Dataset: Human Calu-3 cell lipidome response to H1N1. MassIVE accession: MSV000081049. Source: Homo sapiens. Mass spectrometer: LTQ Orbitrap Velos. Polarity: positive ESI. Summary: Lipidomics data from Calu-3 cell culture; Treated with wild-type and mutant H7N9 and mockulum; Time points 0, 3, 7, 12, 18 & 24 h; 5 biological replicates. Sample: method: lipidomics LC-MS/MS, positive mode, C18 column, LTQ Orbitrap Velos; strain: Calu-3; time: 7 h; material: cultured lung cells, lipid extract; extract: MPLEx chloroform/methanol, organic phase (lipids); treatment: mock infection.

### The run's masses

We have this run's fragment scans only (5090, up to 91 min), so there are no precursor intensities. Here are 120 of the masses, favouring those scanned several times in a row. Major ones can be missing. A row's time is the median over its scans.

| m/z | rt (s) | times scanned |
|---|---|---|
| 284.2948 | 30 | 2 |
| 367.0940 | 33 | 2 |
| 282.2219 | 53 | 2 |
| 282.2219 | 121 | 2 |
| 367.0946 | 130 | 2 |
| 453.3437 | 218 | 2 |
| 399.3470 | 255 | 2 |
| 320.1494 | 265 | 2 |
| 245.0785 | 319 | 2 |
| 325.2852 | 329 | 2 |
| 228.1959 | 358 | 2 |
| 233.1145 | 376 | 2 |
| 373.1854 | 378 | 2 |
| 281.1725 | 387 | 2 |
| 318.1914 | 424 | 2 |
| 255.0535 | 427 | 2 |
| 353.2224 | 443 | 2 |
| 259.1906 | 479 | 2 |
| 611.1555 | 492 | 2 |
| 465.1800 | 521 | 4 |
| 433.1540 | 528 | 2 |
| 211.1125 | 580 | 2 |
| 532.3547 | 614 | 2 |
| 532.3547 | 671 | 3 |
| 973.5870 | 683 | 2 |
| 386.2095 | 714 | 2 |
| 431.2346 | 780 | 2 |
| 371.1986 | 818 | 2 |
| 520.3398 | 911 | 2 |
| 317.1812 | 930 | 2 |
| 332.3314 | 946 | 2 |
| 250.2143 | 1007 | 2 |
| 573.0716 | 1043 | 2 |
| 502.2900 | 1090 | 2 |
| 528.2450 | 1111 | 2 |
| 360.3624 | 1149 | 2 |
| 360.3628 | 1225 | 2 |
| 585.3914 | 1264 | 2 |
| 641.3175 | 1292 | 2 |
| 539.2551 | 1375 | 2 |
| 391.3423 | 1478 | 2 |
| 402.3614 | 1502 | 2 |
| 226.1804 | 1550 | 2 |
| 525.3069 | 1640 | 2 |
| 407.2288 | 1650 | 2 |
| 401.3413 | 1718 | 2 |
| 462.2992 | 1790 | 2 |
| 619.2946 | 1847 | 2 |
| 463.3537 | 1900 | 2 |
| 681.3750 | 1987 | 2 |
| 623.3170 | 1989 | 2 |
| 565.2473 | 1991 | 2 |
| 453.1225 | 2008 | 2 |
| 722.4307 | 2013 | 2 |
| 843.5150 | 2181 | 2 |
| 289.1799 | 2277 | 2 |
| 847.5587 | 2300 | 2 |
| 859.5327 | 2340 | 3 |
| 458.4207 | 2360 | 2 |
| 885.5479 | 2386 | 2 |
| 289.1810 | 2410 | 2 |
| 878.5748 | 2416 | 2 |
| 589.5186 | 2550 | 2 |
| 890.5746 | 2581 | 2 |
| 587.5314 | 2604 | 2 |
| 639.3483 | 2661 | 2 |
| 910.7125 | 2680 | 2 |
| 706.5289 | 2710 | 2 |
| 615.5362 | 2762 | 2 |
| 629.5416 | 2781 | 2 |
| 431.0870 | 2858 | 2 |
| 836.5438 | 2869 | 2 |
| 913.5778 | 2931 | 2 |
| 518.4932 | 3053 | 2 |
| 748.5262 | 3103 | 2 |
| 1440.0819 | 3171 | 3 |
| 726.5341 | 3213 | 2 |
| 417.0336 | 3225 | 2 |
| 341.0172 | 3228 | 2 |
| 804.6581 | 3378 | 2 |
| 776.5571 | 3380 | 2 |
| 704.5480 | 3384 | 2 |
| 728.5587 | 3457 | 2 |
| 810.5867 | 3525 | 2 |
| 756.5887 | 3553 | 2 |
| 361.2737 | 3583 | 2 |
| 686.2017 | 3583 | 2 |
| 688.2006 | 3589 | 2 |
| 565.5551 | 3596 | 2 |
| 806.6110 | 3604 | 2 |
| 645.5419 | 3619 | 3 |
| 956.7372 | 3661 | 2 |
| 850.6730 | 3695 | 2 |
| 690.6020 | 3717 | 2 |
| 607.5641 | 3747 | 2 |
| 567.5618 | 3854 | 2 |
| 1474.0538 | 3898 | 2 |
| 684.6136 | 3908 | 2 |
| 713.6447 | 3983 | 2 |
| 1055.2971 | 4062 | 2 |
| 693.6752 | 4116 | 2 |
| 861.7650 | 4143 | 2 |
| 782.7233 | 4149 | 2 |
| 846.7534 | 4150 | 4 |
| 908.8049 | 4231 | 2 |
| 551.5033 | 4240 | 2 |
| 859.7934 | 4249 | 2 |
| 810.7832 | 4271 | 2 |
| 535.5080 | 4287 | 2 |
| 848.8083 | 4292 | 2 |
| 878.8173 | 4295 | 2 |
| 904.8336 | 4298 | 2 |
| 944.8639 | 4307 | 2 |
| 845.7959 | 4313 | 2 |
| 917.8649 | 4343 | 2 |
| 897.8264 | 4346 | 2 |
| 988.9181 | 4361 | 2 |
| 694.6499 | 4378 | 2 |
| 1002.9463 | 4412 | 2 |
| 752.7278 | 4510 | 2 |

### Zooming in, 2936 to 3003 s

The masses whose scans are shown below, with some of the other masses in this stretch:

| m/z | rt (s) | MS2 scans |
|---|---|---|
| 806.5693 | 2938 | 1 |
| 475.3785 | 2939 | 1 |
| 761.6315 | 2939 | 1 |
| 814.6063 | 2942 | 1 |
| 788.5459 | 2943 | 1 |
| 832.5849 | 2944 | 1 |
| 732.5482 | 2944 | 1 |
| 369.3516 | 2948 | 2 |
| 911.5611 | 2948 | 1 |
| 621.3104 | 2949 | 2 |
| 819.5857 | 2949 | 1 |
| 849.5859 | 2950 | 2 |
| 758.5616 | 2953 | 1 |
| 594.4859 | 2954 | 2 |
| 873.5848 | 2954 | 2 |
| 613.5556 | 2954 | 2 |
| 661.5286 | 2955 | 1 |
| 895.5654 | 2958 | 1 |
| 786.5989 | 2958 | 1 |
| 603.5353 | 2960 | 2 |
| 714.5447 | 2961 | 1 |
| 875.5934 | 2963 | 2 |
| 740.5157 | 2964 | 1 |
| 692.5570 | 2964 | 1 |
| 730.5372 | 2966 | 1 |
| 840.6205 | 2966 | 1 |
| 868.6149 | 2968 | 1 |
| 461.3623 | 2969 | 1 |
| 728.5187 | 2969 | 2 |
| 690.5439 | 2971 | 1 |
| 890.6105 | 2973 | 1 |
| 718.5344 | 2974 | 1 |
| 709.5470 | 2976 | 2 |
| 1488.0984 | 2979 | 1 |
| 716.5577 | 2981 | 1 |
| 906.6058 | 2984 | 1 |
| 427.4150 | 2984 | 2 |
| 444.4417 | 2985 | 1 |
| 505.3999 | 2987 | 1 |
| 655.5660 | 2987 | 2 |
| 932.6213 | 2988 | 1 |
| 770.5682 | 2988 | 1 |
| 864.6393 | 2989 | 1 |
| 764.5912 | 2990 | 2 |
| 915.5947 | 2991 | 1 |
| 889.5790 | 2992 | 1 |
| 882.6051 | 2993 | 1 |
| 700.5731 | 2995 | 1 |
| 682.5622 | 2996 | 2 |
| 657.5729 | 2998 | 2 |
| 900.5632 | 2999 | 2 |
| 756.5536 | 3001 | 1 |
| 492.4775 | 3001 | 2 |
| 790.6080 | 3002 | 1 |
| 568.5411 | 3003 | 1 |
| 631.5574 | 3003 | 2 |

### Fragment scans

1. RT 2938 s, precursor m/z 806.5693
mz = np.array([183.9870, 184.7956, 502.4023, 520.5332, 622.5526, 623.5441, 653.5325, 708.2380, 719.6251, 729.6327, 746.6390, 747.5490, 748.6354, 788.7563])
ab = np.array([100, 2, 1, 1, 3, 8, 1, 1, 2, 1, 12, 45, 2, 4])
Tentative composition C46H81NO8P+.

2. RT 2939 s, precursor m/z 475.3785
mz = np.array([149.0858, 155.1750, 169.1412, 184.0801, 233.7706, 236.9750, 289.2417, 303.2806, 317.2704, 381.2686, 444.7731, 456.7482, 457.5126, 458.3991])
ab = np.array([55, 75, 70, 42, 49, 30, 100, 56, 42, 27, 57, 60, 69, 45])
Tentative composition C30H51O4+. This scan alone may not settle the call.

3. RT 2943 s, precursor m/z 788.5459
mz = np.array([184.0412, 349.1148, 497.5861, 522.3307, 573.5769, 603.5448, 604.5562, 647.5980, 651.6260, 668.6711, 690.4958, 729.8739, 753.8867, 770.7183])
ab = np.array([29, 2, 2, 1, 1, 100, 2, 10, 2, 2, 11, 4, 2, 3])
C42H79NO10P+; most likely C42H75O10P as [M+NH4]+. No structure assigned. This scan alone may not settle the call.
Fragment ions:
- m/z 603.5448 C36H76O4P+

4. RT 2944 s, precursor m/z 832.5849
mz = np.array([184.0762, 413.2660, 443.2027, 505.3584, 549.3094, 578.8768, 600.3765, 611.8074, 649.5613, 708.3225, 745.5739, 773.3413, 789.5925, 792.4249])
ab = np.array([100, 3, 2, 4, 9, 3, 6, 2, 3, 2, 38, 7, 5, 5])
Probably PC 40:7, C48H82NO8P, as [M+H]+.
Fragment ions:
- m/z 184.0762 C12H10NO+

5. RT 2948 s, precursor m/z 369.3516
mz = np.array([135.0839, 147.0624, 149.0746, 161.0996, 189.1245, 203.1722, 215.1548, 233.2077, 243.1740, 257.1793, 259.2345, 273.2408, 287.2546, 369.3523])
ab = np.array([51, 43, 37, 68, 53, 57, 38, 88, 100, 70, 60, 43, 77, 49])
Ion formula C27H45+; adduct and structure open. This scan alone may not settle the call. Much of the strong signal is not assigned to this ion.

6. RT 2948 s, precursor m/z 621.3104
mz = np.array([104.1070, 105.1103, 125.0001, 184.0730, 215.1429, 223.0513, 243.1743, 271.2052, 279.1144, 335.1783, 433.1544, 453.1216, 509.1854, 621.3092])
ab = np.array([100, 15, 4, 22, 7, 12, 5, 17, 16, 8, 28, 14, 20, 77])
C33H51O7P2+; most likely C33H50O7P2 as [M+H]+. No structure assigned.
Fragment ions:
- m/z 621.3092 C33H51O7P2+ precursor
- m/z 509.1854 C25H35O7P2+
- m/z 453.1216 C21H27O7P2+
- m/z 433.1544 C19H31O7P2+
- m/z 279.1144 C15H20O3P+
- m/z 271.2052 C19H27O+
- m/z 243.1743 C17H23O+
- m/z 223.0513 C11H12O3P+
- m/z 215.1429 C15H19O+
- m/z 125.0001 C2H6O4P+

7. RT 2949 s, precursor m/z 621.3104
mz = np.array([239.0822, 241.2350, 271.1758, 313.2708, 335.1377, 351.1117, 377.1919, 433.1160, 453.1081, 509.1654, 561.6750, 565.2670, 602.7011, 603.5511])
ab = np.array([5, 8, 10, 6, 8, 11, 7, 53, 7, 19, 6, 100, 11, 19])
Tentative composition C33H51O7P2+. This scan alone may not settle the call.

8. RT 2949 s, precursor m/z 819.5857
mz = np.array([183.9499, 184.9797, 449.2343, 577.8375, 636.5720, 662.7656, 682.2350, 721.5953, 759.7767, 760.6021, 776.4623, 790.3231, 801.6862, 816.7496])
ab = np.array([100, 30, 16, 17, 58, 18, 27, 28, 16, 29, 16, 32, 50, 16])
Tentative composition C43H84N2O10P+. This ion alone may not settle the call.

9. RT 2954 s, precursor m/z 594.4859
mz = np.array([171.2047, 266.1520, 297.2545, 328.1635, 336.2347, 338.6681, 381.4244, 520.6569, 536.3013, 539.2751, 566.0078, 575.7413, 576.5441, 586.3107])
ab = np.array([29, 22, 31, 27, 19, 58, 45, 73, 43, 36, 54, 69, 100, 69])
Ion formula C32H69NO6P+; adduct and structure open. This scan alone may not settle the call.

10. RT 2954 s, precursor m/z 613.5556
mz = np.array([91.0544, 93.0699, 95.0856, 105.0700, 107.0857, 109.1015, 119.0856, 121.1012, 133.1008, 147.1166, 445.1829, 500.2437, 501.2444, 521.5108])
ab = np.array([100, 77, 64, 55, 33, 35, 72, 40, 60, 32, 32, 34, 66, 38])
Tentative composition C41H73O3+.
Candidates for C41H72O3 [M+H]+, with the chance of each:
- CCCCCC=CCC=CCC=CCC=CCCCC(=O)OC(=O)CCCCCCCCCCCCCCCCCCCC (in silico) (0.09)
- CCCCCC=CCC=CCC=CCC=CCCCC(=O)OCC(=O)CCCCCCCCCCCCCCCCCCC (in silico) (0.03)
- CCCCCC=CCC=CCC=CCC=CCCCC(=O)OCCCCCCCCCCCCCCCCCCCCC=O (in silico) (0.03)
- not listed (0.85)
Fragment ions:
- m/z 147.1166 C11H15+
- m/z 133.1008 C10H13+
- m/z 121.1012 C9H13+
- m/z 119.0856 C9H11+
- m/z 109.1015 C8H13+
- m/z 107.0857 C8H11+
- m/z 105.0700 C8H9+
- m/z 95.0856 C7H11+
- m/z 93.0699 C7H9+
- m/z 91.0544 C7H7+

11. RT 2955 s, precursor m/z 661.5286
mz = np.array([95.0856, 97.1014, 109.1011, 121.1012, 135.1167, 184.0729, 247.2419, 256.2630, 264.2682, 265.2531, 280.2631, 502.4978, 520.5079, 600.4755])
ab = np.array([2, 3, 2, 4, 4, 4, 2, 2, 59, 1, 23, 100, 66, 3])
Probably PE-Cer 34:1;O2, C36H73N2O6P, as [M+H]+.
Fragment ions:
- m/z 520.5079 C34H66NO2+
- m/z 502.4978 C34H64NO+
- m/z 280.2631 C18H34NO+
- m/z 264.2682 C18H34N+
- m/z 121.1012 C9H13+

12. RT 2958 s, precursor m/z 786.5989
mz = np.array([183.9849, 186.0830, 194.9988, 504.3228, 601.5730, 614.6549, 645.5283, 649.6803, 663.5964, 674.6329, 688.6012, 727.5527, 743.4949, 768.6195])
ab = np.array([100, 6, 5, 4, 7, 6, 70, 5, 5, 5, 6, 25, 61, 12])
Tentative composition C44H85NO8P+. This scan alone may not settle the call. Much of the strong signal is not assigned to this ion.

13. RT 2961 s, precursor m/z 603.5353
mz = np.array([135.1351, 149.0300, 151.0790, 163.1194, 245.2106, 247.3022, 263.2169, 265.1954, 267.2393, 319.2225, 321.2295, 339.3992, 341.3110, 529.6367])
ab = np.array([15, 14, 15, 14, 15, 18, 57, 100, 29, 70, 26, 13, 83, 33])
Tentative composition C39H71O4+. This scan alone may not settle the call.

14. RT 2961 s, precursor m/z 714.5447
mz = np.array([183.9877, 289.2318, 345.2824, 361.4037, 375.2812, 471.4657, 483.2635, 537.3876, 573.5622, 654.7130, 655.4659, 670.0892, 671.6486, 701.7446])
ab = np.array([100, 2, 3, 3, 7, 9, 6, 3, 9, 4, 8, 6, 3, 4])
Tentative composition C40H77NO7P+.

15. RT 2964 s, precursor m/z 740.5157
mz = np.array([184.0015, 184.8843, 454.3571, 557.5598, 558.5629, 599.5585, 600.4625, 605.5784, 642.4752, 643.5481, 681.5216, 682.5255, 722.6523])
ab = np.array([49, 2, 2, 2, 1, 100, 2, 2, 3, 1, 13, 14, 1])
Formula candidates: C41H76NO6P2+, score 0.09. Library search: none.

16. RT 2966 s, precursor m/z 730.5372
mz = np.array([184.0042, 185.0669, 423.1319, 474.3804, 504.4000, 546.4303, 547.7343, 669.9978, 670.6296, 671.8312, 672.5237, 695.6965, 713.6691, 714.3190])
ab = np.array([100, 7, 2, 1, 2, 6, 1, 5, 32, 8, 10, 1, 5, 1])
Tentative composition C40H77NO8P+. This scan alone may not settle the call.

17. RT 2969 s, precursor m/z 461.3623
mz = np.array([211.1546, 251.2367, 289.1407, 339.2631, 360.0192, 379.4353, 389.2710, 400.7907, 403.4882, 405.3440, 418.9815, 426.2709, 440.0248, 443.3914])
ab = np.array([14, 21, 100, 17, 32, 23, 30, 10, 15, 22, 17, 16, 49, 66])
Tentative composition C29H49O4+. This scan alone may not settle the call.

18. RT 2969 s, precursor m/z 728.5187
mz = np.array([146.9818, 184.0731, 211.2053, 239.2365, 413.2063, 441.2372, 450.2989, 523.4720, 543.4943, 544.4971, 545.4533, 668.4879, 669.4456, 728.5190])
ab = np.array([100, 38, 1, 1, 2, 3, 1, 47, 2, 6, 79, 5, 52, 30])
C38H76NNaO8P+; most likely C38H76NO8P as [M+Na]+. No structure assigned.
Fragment ions:
- m/z 728.5190 C38H76NNaO8P+ precursor
- m/z 669.4456 C35H67NaO8P+ (C3H9N lost)
- m/z 146.9818 C2H5NaO4P+

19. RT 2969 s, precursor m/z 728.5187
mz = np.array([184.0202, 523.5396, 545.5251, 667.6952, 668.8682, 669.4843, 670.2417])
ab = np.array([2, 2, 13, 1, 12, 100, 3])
C38H76NNaO8P+; most likely C38H76NO8P as [M+Na]+. No structure assigned. This scan alone may not settle the call.
Fragment ions:
- m/z 545.5251 C35H70NaO2+

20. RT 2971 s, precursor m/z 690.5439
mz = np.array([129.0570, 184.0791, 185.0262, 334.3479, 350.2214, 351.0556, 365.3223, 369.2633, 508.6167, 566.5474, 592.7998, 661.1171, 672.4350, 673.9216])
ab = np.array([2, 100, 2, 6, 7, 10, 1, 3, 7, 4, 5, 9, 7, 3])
Tentative composition C38H77NO7P+. This scan alone may not settle the call. Much of the strong signal is not assigned to this ion.

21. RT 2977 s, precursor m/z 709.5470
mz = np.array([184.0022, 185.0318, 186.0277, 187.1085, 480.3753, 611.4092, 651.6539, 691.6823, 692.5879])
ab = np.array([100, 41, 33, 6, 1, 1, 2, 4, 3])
Formula candidates: C37H78N2O8P+, score 0.16. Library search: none.

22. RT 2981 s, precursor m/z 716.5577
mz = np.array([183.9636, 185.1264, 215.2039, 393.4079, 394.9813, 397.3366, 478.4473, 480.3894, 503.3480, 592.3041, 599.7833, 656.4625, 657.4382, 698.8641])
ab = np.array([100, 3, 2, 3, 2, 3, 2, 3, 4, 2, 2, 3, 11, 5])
Tentative composition C40H79NO7P+.
Fragment ions:
- m/z 503.3480 C27H52O6P+
- m/z 183.9636 C2H3NO7P+

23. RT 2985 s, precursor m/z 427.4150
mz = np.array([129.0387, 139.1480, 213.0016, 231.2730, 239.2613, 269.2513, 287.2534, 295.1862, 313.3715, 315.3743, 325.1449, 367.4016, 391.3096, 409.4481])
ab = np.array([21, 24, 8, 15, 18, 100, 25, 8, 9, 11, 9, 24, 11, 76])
Tentative composition C27H55O3+. This ion alone may not settle the call. Much of the strong signal is not assigned to this ion.

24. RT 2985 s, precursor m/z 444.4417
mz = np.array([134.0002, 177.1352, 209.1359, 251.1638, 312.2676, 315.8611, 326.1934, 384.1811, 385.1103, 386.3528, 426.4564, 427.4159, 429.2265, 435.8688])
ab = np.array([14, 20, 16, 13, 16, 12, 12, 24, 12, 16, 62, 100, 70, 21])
Tentative composition C27H58NO3+.

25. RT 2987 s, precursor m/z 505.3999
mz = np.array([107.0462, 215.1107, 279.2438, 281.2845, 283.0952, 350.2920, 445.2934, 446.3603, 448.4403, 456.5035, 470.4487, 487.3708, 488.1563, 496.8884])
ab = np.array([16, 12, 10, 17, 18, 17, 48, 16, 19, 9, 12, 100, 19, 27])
Tentative composition C30H53N2O4+. This scan alone may not settle the call.

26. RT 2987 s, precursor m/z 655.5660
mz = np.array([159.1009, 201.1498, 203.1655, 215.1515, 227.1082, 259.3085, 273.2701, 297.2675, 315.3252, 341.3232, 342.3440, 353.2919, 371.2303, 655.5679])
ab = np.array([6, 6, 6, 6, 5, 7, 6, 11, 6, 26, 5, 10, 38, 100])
Ion formula C43H75O4+; adduct and structure open. This scan alone may not settle the call.

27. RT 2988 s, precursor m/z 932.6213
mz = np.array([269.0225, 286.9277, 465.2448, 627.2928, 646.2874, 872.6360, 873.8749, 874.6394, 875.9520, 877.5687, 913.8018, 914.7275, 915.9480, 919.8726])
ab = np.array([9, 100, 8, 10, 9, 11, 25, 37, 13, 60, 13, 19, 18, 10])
Tentative composition C49H91NO13P+. This scan alone may not settle the call.

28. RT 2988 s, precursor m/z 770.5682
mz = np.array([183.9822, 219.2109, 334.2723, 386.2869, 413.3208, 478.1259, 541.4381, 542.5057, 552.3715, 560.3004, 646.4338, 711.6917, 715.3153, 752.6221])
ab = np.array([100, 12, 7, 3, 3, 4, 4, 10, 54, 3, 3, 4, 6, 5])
Ion formula C43H81NO8P+; adduct and structure open. This scan alone may not settle the call.

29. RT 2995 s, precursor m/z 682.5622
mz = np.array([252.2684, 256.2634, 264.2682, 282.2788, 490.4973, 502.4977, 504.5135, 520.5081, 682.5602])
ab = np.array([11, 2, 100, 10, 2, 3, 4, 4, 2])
C40H76NO7+; most likely C40H77NO8 as [M+H-H2O]+. No structure assigned. Class: Sphingolipids.
Fragment ions:
- m/z 682.5602 C40H76NO7+ precursor
- m/z 520.5081 C34H66NO2+
- m/z 504.5135 C34H66NO+
- m/z 282.2788 C18H36NO+
- m/z 264.2682 C18H34N+
- m/z 252.2684 C17H34N+

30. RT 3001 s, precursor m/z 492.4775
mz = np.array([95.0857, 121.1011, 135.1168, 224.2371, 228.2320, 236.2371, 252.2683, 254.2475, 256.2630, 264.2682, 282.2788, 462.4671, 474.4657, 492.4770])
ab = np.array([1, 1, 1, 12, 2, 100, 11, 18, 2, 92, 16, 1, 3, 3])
ceramide; Cer 32:1;O2; C32H63NO3; [M+H-H2O]+.
Fragment ions:
- m/z 492.4770 C32H62NO2+ precursor
- m/z 282.2788 C18H36NO+
- m/z 264.2682 C18H34N+
- m/z 254.2475 C16H32NO+
- m/z 252.2683 C17H34N+
- m/z 236.2371 C16H30N+
- m/z 224.2371 C15H30N+

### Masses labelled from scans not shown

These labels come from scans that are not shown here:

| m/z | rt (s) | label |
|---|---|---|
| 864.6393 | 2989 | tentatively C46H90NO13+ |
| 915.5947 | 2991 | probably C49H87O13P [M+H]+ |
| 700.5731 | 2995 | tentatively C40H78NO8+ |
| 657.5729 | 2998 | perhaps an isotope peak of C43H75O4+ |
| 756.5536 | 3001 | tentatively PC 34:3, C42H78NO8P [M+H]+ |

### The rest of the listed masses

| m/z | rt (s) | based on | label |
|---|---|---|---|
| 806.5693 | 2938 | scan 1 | tentatively C46H81NO8P+ |
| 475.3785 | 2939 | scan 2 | tentatively C30H51O4+ |
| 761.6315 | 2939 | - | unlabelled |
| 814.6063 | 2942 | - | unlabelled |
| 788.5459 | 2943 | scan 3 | probably C42H75O10P [M+NH4]+ |
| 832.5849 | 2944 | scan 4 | likely PC 40:7, C48H82NO8P [M+H]+ |
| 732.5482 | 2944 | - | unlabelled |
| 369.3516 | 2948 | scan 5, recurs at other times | probably C27H45+ (the spectrum may be mixed) (perhaps background, or a peak's tail) |
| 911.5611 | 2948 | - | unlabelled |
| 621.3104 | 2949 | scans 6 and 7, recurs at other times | probably C33H50O7P2 [M+H]+ (perhaps background, or a peak's tail) |
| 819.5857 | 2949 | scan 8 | tentatively C43H84N2O10P+ |
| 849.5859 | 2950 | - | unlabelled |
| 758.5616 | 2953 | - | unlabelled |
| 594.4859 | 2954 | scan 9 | probably C32H69NO6P+ |
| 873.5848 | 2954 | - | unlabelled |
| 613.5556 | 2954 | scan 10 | tentatively C41H73O3+ |
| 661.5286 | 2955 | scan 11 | likely PE-Cer 34:1;O2, C36H73N2O6P [M+H]+ |
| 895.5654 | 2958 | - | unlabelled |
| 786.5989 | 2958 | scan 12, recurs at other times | tentatively C44H85NO8P+ (the spectrum may be mixed) (perhaps background, or a peak's tail) |
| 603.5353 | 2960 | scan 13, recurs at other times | tentatively C39H71O4+ (perhaps background, or a peak's tail) |
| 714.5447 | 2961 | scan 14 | tentatively C40H77NO7P+ |
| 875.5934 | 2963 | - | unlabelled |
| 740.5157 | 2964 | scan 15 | unlabelled |
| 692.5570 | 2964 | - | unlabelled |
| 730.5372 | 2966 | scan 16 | tentatively C40H77NO8P+ |
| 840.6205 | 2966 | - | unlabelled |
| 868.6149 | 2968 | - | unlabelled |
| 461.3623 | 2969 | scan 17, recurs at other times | tentatively C29H49O4+ (perhaps background, or a peak's tail) |
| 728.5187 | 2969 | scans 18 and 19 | probably C38H76NO8P [M+Na]+ |
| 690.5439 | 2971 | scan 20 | tentatively C38H77NO7P+ (the spectrum may be mixed) |
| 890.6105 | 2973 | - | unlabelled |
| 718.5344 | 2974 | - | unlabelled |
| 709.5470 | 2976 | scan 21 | unlabelled |
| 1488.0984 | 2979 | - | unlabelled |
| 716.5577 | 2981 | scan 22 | tentatively C40H79NO7P+ |
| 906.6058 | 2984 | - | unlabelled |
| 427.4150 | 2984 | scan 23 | tentatively C27H55O3+ (the spectrum may be mixed) |
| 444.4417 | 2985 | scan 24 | tentatively C27H58NO3+ |
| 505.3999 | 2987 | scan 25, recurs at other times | tentatively C30H53N2O4+ (perhaps background, or a peak's tail) |
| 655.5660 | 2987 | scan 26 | probably C43H75O4+ |
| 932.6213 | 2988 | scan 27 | tentatively C49H91NO13P+ |
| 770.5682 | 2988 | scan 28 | probably C43H81NO8P+ |
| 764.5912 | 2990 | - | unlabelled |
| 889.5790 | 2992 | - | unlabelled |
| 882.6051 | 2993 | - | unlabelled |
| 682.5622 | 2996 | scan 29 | probably C40H77NO8 [M+H-H2O]+ |
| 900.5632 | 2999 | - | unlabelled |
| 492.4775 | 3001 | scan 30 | Cer 32:1;O2, C32H63NO3 [M+H-H2O]+ |
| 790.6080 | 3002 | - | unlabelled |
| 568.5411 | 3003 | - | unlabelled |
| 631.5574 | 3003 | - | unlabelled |